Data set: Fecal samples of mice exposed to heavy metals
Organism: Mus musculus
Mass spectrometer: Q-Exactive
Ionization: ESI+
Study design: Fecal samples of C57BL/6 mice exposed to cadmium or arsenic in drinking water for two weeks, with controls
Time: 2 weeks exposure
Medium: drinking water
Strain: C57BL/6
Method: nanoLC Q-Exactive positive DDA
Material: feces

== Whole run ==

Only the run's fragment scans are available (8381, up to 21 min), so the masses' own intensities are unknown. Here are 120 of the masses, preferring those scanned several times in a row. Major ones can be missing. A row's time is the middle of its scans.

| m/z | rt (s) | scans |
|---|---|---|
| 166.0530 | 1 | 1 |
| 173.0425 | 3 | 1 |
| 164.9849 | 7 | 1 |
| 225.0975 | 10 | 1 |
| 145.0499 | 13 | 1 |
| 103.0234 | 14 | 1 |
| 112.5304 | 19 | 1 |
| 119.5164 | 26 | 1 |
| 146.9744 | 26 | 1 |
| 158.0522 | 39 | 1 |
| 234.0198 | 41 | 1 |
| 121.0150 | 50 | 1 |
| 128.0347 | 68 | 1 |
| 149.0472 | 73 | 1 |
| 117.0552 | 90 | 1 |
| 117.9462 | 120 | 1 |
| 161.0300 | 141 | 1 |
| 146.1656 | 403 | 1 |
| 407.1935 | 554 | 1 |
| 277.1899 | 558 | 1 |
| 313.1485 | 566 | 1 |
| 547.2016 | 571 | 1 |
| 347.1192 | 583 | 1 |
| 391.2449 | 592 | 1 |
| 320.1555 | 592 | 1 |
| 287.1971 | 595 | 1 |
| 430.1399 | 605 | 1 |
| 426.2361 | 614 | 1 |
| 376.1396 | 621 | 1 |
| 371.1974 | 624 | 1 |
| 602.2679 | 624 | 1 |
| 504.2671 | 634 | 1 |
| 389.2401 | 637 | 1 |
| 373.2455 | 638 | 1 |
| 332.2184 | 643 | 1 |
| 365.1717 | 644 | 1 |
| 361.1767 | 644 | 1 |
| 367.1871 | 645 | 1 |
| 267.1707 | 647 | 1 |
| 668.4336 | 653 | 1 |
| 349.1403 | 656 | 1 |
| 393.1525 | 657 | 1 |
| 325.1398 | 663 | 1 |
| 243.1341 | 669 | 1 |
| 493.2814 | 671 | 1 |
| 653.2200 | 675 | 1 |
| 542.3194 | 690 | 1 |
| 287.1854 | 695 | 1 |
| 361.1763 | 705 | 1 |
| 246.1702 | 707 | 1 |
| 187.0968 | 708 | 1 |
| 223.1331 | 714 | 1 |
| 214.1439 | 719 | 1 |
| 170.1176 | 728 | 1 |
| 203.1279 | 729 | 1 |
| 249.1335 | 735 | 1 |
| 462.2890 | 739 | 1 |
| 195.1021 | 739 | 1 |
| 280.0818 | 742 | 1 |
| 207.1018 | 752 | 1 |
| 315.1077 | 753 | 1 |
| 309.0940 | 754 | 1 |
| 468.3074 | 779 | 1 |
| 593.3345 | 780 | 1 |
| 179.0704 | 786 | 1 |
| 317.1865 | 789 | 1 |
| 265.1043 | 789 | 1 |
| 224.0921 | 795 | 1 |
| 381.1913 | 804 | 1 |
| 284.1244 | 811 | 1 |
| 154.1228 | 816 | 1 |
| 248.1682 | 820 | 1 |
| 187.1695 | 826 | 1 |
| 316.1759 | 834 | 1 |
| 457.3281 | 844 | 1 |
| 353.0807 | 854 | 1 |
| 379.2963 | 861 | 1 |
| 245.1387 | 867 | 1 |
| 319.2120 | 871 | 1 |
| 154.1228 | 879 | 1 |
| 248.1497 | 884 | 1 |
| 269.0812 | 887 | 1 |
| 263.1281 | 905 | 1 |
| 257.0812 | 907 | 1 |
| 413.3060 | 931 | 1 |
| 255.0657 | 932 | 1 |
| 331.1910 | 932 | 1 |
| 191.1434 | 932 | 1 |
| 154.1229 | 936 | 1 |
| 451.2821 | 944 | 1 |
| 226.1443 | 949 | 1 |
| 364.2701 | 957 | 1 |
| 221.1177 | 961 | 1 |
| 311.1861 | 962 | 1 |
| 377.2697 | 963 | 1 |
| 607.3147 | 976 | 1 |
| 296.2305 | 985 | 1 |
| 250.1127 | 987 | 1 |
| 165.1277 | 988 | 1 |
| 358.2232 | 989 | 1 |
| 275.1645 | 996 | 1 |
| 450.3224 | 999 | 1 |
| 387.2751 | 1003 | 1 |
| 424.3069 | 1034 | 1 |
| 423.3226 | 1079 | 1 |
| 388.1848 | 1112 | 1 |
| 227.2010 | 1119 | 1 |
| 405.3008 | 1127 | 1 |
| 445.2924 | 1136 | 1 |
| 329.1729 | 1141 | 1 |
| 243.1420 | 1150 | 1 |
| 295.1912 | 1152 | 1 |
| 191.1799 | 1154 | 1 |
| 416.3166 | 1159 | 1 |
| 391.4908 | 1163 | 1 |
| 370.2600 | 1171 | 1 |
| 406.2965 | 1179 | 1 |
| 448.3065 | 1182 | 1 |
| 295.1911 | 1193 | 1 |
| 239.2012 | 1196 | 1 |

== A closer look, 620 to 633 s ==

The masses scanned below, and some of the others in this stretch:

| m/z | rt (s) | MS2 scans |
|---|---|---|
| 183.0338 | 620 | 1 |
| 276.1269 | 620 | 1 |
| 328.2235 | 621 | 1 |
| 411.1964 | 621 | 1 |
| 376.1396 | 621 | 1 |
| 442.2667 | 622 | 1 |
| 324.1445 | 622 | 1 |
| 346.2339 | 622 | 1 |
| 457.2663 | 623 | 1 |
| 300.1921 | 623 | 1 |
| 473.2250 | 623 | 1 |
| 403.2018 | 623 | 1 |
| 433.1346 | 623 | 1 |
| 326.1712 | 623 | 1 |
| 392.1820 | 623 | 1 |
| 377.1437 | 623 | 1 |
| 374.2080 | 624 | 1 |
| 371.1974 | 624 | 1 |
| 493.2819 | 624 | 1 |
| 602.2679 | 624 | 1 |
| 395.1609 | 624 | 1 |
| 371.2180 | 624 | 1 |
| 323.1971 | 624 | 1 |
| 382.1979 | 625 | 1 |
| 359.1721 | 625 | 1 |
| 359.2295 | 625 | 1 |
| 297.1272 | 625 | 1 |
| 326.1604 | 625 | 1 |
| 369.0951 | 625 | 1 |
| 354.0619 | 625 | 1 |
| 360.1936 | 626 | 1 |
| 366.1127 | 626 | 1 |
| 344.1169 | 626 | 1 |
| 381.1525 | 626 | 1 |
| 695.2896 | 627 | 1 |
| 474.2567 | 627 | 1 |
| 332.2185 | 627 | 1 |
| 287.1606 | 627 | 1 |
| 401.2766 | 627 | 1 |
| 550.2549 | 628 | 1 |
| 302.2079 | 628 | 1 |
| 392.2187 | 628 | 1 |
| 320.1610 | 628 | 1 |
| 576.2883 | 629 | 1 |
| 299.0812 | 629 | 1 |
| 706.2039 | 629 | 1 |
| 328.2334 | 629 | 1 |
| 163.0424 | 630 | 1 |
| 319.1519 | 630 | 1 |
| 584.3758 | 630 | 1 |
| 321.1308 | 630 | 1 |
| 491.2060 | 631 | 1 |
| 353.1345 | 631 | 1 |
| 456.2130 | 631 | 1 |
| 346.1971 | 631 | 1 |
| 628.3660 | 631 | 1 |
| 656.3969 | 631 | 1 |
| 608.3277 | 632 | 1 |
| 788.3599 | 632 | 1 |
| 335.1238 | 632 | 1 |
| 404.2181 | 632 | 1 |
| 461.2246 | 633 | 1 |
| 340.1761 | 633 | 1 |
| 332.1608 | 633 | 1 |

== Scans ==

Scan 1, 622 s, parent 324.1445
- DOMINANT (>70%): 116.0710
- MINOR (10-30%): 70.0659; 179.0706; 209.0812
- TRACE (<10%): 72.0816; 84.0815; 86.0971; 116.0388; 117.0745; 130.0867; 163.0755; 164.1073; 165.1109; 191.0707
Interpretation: C16H22NO6+; most likely C16H21NO6 as [M+H]+. No structure assigned. Confidence 0.76. Class: Carboxylic acids and derivatives.

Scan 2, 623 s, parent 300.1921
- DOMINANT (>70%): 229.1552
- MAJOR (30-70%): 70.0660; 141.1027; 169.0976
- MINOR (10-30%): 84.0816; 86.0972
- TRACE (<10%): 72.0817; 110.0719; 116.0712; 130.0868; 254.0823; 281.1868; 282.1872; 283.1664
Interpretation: Tentatively Ala-Pro-Ile, CCC(C)C(NC(=O)C1CCCN1C(=O)C(C)N)C(=O)O or a related isomer (C14H25N3O4, [M+H]+). Confidence 0.53.
Structure candidates for C14H25N3O4 [M+H]+, most likely first: Ala-Pro-Ile, CCC(C)C(NC(=O)C1CCCN1C(=O)C(C)N)C(=O)O: 29%; Ala-Pro-Leu, CC(C)CC(NC(=O)C1CCCN1C(=O)C(C)N)C(=O)O: 12%; something else: 59%

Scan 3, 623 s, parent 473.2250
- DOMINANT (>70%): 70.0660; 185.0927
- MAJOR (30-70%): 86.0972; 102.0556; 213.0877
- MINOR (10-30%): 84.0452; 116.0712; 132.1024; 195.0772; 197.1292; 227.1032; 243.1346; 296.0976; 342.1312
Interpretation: C20H33N4O9+; most likely C20H32N4O9 as [M+H]+. No structure assigned. Confidence 0.98.

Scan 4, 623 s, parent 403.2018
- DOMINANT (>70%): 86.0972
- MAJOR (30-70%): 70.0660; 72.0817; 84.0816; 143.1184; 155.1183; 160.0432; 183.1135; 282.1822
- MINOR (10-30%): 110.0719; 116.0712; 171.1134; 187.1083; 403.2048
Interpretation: C17H31N4O5S+; most likely C17H30N4O5S as [M+H]+. No structure assigned. Confidence 0.78.

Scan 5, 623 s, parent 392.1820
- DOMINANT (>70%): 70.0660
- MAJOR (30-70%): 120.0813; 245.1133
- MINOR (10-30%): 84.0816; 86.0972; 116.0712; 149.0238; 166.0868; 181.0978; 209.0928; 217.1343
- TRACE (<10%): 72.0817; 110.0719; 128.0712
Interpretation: C19H26N3O6+; most likely C19H25N3O6 as [M+H]+. No structure assigned. Confidence 0.75.
Structure candidates for C19H25N3O6 [M+H]+, most likely first: Pro-Phe-Glu, O=C(O)CCC(NC(=O)C(Cc1ccccc1)NC(=O)C1CCCN1)C(=O)O: 9%; Pro-Glu-Phe, O=C(O)CCC(NC(=O)C1CCCN1)C(=O)NC(Cc1ccccc1)C(=O)O: 9%; COC(=O)C(CC(=O)O)NC(=O)C1CCCN1C(=O)C(N)Cc1ccccc1 (in silico): 3%; something else: 79%

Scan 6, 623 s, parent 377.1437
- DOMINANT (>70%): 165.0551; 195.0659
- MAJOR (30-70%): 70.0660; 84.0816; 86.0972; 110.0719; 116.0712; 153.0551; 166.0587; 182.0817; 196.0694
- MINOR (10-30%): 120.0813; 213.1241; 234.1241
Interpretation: C19H22NO7+; most likely C19H21NO7 as [M+H]+. No structure assigned. The selected precursor is its M+1 isotope peak. Confidence 0.71.

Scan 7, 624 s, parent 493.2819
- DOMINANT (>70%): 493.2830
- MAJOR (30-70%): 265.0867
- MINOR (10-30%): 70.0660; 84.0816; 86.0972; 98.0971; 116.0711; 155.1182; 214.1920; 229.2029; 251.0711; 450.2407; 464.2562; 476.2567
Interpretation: Tentatively O=C1C2c3cc(ccc3OC2c2ccc(O)cc2)C2CC(O)=NCCCN1CCCCNCCCN2 or a related isomer (C28H36N4O4, [M+H]+). Confidence 0.51.
Structure candidates for C28H36N4O4 [M+H]+, most likely first: O=C1C2c3cc(ccc3OC2c2ccc(O)cc2)C2CC(O)=NCCCN1CCCCNCCCN2: 35%; O=C1CC2NCCCNCCCCN(CCCN1)C(=O)C=Cc1ccc(O)c(c1)Oc1ccc2cc1: 12%; O=C1CC2NCCCNCCCCN(CCCN1)C(=O)C1c3c(cccc32)OC1c1ccc(O)cc1: 11%; O=C1CC2NCCCCNCCCN(CCCN1)C(=O)C1c3cc2ccc3OC1c1ccc(O)cc1: 6%; something else: 36%

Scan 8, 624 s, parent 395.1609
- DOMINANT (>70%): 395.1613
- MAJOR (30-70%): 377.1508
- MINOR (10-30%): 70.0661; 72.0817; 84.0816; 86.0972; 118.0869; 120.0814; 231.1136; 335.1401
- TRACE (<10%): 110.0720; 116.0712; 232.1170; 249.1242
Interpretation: C22H23N2O5+; most likely C22H22N2O5 as [M+H]+. No structure assigned. Confidence 0.81.

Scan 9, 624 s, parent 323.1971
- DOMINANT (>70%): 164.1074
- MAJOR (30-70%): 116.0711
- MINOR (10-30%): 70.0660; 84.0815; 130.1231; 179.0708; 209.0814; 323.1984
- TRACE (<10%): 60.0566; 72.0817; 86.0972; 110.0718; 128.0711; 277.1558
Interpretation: Ion formula C17H27N2O4+; adduct and structure open. Confidence 0.98.

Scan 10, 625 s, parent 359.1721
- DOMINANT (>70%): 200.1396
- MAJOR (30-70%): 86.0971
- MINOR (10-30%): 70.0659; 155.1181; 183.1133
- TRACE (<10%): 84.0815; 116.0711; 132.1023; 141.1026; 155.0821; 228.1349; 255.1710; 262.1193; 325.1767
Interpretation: Tentatively NCC(=O)NC(Cc1c[nH]c2ccccc12)C(=O)N1CCCC1C(=O)O or a related isomer (C18H22N4O4, [M+H]+). Confidence 0.52.
Structure candidates for C18H22N4O4 [M+H]+, most likely first: NCC(=O)NC(Cc1c[nH]c2ccccc12)C(=O)N1CCCC1C(=O)O: 35%; something else: 65%

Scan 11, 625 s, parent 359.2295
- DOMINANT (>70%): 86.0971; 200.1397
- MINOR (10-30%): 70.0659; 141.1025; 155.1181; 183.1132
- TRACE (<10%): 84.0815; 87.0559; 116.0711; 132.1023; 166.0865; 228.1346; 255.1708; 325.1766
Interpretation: Tentatively Asn-Leu-Ile, CCC(C)C(NC(=O)C(CC(C)C)NC(=O)C(N)CC(N)=O)C(=O)O or a related isomer (C16H30N4O5, [M+H]+). Confidence 0.52.

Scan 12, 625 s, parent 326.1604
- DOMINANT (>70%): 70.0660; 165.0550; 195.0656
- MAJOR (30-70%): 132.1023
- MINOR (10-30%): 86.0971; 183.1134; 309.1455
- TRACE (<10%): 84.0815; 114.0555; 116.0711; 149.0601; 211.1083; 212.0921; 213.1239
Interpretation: C16H24NO6+; most likely C16H23NO6 as [M+H]+. No structure assigned. Confidence 0.75.

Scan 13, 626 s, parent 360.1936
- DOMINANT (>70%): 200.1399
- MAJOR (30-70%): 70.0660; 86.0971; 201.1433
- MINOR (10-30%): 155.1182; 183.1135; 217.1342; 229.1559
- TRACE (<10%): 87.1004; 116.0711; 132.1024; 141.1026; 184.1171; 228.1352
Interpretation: Tentatively Pro-Phe-Pro, O=C(NC(Cc1ccccc1)C(=O)N1CCCC1C(=O)O)C1CCCN1 or a related isomer (C19H25N3O4, [M+H]+). Confidence 0.50.

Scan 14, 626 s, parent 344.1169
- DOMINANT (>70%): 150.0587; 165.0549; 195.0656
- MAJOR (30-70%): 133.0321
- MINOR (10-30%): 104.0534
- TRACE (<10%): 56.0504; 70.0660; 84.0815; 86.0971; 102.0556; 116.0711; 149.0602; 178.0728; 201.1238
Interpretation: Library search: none. Ranked ion formulas (unconfirmed): C15H22NO6S+, score 0.49. Small ions: 116.0711 C5H10NO2+, 86.0971 C5H12N+, 84.0815 C5H10N+, 70.0660 C4H8N+.

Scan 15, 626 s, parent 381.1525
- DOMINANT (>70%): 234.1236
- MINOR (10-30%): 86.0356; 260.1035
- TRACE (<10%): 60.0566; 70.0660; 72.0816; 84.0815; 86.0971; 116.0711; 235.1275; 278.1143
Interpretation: C18H22N4NaO4+; most likely C18H22N4O4 as [M+Na]+. No structure assigned. Another ion of the same compound would help confirm this. Confidence 0.70.

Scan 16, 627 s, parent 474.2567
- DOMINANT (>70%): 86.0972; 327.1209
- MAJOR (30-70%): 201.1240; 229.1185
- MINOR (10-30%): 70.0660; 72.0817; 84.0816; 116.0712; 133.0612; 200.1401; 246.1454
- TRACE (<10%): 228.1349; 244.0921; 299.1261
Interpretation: Ion formula probably C20H36N5O8+. Confidence 0.61.

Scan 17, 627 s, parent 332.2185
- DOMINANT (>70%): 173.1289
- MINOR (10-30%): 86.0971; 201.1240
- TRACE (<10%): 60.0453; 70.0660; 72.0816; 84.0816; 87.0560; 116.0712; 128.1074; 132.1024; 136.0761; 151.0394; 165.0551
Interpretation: C15H30N3O5+; most likely C15H29N3O5 as [M+H]+. No structure assigned. Confidence 0.98. Class: Carboxylic acids and derivatives.
Structure candidates for C15H29N3O5 [M+H]+, most likely first: Ser-Ile-Ile, CCC(C)C(NC(=O)C(NC(=O)C(N)CO)C(C)CC)C(=O)O: 16%; Ser-Ile-Leu, CCC(C)C(NC(=O)C(N)CO)C(=O)NC(CC(C)C)C(=O)O: 10%; Ser-Leu-Leu, CC(C)CC(NC(=O)C(CC(C)C)NC(=O)C(N)CO)C(=O)O: 4%; Ser-Leu-Ile, CCC(C)C(NC(=O)C(CC(C)C)NC(=O)C(N)CO)C(=O)O: 4%; something else: 66%

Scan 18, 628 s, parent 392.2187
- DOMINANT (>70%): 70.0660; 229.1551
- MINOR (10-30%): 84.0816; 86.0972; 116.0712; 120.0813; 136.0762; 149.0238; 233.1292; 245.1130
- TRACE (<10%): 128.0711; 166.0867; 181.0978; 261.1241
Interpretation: Tentatively Tyr-Pro-Ile, CCC(C)C(NC(=O)C1CCCN1C(=O)C(N)Cc1ccc(O)cc1)C(=O)O or a related isomer (C20H29N3O5, [M+H]+). Confidence 0.52.
Structure candidates for C20H29N3O5 [M+H]+, most likely first: Tyr-Pro-Ile, CCC(C)C(NC(=O)C1CCCN1C(=O)C(N)Cc1ccc(O)cc1)C(=O)O: 9%; Tyr-Pro-Leu, CC(C)CC(NC(=O)C1CCCN1C(=O)C(N)Cc1ccc(O)cc1)C(=O)O: 9%; something else: 82%

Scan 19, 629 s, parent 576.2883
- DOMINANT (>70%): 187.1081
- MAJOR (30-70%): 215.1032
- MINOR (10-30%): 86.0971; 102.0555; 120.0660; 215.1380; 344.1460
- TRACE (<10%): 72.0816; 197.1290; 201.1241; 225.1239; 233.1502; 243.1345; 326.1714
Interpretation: C24H42N5O11+; most likely C24H41N5O11 as [M+H]+. No structure assigned. Confidence 0.86.
Structure candidates for C24H41N5O11 [M+H]+, most likely first: CC(C)CC(NC(=O)C(CCC(=O)O)NC(=O)C(NC(=O)C(N)CC(=O)O)C(C)C)C(=O)NC(C(=O)O)C(C)O (in silico): 11%; something else: 89%

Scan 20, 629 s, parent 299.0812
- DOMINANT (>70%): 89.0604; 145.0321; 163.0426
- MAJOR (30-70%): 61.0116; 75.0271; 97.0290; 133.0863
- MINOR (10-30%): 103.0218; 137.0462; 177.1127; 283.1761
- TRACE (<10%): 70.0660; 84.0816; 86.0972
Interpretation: Likely 5'-Methylthioinosine, CSCC1OC(n2cnc3c(=O)[nH]cnc32)C(O)C1O or a close isomer (C11H14N4O4S, [M+H]+). Confidence 0.89.
Structure candidates for C11H14N4O4S [M+H]+, most likely first: 5'-Methylthioinosine, CSCC1OC(n2cnc3c(=O)[nH]cnc32)C(O)C1O: 33%; CSC1OC(Cn2cnc3c(=O)[nH]cnc32)C(O)C1O: 5%; something else: 62%

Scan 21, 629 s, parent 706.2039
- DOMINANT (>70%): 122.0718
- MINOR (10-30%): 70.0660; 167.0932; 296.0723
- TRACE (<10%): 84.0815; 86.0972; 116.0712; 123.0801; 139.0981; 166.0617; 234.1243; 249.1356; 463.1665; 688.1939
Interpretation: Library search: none. No confident formula. Small ions: 139.0981 C6H11N4+, 122.0718 C6H8N3+, 86.0972 C5H12N+, 84.0815 C5H10N+, 70.0660 C4H8N+.

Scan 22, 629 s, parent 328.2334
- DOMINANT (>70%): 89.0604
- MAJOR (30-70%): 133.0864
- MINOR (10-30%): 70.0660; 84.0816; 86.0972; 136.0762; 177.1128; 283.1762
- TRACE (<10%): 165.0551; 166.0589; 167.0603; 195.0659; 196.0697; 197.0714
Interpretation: [M+NH4]+ of C14H30O7; best candidate, uncertain: CCOCCOCCOCCOCCOCCOCCO. Confidence 0.55. Class: Organooxygen compounds. A better scan would help confirm this.
Structure candidates for C14H30O7 [M+NH4]+, most likely first: CCOCCOCCOCCOCCOCCOCCO: 55%; something else: 45%

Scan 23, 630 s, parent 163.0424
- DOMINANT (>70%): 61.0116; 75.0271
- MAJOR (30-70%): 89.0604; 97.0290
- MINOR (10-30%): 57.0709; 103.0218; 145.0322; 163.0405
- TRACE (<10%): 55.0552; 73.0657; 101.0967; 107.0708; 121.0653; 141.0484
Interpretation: [M+H]+ of C6H10O3S; best candidate, uncertain: 5-methylsulfanyl-3-oxopentanoic acid, CSCCC(=O)CC(=O)O. Confidence 0.52.
Structure candidates for C6H10O3S [M+H]+, most likely first: 5-methylsulfanyl-3-oxopentanoic acid, CSCCC(=O)CC(=O)O: 52%; 1,2-dihydroxy-5-(methylthio)pent-1-en-3-one, CSCCC(=O)C(O)=CO: 13%; something else: 35%

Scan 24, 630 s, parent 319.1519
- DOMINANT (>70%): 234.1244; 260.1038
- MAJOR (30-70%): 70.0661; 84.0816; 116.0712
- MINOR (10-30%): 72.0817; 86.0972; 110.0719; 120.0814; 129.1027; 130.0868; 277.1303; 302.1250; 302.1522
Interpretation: Ion formula probably C14H19N6O3+. Confidence 0.59.

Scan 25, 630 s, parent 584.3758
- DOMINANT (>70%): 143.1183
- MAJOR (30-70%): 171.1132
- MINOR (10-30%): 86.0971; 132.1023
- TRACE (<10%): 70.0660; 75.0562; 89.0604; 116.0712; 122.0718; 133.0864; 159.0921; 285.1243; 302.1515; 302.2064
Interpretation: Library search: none. No confident formula. Small ions: 133.0864 C6H13O3+, 132.1023 C6H14NO2+, 89.0604 C4H9O2+, 86.0971 C5H12N+. Commonly read as 86.0971 (leucine or isoleucine immonium), though other structures fit.

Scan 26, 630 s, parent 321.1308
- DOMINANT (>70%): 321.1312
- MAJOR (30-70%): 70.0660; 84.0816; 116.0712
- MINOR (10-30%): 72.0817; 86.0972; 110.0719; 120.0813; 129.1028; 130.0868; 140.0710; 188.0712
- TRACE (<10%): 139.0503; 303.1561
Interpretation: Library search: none. Ranked ion formulas (unconfirmed): C12H21N2O8+, score 0.09. Small ions: 116.0712 C5H10NO2+, 86.0972 C5H12N+, 84.0816 C5H10N+, 72.0817 C4H10N+, 70.0660 C4H8N+. Commonly read as 86.0972 (leucine or isoleucine immonium), 84.0816 (lysine or pipecolate immonium), 70.0660 (proline immonium), though other structures fit.

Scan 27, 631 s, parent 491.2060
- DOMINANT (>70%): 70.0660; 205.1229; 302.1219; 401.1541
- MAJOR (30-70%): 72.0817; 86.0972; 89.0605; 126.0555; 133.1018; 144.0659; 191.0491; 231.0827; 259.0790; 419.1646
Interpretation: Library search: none. No confident formula. Small ions: 133.1018 C10H13+, 126.0555 C6H8NO2+, 89.0605 C4H9O2+, 86.0972 C5H12N+, 70.0660 C4H8N+. Commonly read as 89.0605 (polyethylene glycol unit), 86.0972 (leucine or isoleucine immonium), 70.0660 (proline immonium), though other structures fit.

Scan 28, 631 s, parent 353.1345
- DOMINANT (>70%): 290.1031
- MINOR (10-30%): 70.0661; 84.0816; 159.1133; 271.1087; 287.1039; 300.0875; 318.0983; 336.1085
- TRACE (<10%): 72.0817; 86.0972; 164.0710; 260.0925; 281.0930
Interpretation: Ion formula C16H21N2O7+; adduct and structure open. A better scan would help confirm this. Confidence 0.90.

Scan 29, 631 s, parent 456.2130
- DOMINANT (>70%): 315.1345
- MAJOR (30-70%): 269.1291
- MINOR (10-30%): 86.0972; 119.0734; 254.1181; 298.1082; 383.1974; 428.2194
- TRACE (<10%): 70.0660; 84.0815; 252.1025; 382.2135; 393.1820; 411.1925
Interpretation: Tentatively Renieramide, CC(C)CC1NC(=O)C(N)Cc2ccc(O)c(c2)Oc2ccc(cc2)CC(C(=O)O)NC1=O or a related isomer (C24H29N3O6, [M+H]+). Confidence 0.51.
Structure candidates for C24H29N3O6 [M+H]+, most likely first: Renieramide, CC(C)CC1NC(=O)C(N)Cc2ccc(O)c(c2)Oc2ccc(cc2)CC(C(=O)O)NC1=O: 19%; CCC(C)C1NC(=O)C(N)Cc2ccc(O)c(c2)Oc2ccc(cc2)CC(C(=O)O)NC1=O (in silico): 7%; something else: 74%

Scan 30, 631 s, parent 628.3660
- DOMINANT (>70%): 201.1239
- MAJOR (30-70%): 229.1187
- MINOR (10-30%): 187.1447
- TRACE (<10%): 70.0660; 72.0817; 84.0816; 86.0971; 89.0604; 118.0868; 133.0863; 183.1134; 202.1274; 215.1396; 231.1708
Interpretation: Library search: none. No confident formula. Small ions: 118.0868 C5H12NO2+, 89.0604 C4H9O2+, 86.0971 C5H12N+.

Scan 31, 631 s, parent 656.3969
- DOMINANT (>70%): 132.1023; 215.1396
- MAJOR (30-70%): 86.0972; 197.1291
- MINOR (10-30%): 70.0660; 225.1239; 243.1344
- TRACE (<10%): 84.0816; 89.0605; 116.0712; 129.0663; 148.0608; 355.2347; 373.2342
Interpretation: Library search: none. No confident formula. Small ions: 132.1023 C6H14NO2+, 116.0712 C5H10NO2+, 86.0972 C5H12N+, 84.0816 C5H10N+, 70.0660 C4H8N+. Commonly read as 86.0972 (leucine or isoleucine immonium), 70.0660 (proline immonium), though other structures fit.

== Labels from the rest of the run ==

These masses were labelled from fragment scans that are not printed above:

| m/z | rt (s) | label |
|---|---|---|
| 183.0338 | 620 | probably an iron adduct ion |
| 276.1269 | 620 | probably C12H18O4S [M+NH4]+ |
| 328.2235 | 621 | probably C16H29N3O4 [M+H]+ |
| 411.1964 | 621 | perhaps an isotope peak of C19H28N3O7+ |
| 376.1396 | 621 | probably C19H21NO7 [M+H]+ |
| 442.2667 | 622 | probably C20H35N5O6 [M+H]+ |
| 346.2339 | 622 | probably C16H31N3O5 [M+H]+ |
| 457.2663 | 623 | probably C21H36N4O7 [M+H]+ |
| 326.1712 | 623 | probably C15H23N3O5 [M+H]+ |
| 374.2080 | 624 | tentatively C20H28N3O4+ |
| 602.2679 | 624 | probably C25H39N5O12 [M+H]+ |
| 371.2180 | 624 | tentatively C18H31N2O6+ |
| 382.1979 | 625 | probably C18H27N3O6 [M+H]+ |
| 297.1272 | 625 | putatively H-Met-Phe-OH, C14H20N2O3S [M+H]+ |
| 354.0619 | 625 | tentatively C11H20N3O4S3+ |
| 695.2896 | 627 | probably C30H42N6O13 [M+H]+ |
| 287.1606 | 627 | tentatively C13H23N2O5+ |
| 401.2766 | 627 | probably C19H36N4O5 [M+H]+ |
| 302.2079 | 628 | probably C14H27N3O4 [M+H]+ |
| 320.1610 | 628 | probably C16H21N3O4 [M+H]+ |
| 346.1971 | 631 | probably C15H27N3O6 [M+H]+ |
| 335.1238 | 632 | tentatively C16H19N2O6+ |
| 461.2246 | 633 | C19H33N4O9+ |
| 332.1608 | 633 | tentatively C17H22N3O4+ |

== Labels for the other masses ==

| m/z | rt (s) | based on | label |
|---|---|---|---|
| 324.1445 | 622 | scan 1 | probably C16H21NO6 [M+H]+ |
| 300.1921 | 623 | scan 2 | tentatively Ala-Pro-Ile or an isomer, C14H25N3O4 [M+H]+ |
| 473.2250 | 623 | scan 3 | probably C20H32N4O9 [M+H]+ |
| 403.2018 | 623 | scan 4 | probably C17H30N4O5S [M+H]+ |
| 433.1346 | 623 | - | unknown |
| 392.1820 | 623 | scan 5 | probably C19H25N3O6 [M+H]+ |
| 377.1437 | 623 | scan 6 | perhaps an isotope peak of C19H22NO7+ |
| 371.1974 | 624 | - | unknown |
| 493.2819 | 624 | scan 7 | tentatively O=C1C2c3cc(ccc3OC2c2ccc(O)cc2)C2CC(O)=NCCCN1CCCCNCCCN2 or an isomer, C28H36N4O4 [M+H]+ |
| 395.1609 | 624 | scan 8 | probably C22H22N2O5 [M+H]+ |
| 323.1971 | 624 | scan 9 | C17H27N2O4+ |
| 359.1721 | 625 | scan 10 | tentatively NCC(=O)NC(Cc1c[nH]c2ccccc12)C(=O)N1CCCC1C(=O)O or an isomer, C18H22N4O4 [M+H]+ |
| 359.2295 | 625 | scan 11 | tentatively Asn-Leu-Ile or an isomer, C16H30N4O5 [M+H]+ |
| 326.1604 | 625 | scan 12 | probably C16H23NO6 [M+H]+ |
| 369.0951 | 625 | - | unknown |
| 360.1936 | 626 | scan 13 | tentatively Pro-Phe-Pro or an isomer, C19H25N3O4 [M+H]+ |
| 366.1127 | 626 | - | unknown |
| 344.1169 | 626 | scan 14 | unknown |
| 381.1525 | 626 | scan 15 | probably C18H22N4O4 [M+Na]+ |
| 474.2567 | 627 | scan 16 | tentatively C20H36N5O8+ |
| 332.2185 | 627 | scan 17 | probably C15H29N3O5 [M+H]+ |
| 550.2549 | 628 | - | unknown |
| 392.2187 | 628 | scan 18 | tentatively Tyr-Pro-Ile or an isomer, C20H29N3O5 [M+H]+ |
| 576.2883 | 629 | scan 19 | probably C24H41N5O11 [M+H]+ |
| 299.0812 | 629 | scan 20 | likely 5'-Methylthioinosine or an isomer, C11H14N4O4S [M+H]+ |
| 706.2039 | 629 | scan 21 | unknown |
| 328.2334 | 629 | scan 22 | tentatively CCOCCOCCOCCOCCOCCOCCO, C14H30O7 [M+NH4]+, usually a lab contaminant |
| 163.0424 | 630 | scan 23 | tentatively 5-methylsulfanyl-3-oxopentanoic acid, C6H10O3S [M+H]+ |
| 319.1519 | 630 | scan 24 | tentatively C14H19N6O3+ |
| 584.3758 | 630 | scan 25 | unknown |
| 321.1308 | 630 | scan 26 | unknown |
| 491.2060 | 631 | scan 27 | unknown |
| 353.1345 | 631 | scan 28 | probably C16H21N2O7+ |
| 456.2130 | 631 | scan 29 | tentatively Renieramide or an isomer, C24H29N3O6 [M+H]+ |
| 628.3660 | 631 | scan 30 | unknown |
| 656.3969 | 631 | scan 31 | unknown |
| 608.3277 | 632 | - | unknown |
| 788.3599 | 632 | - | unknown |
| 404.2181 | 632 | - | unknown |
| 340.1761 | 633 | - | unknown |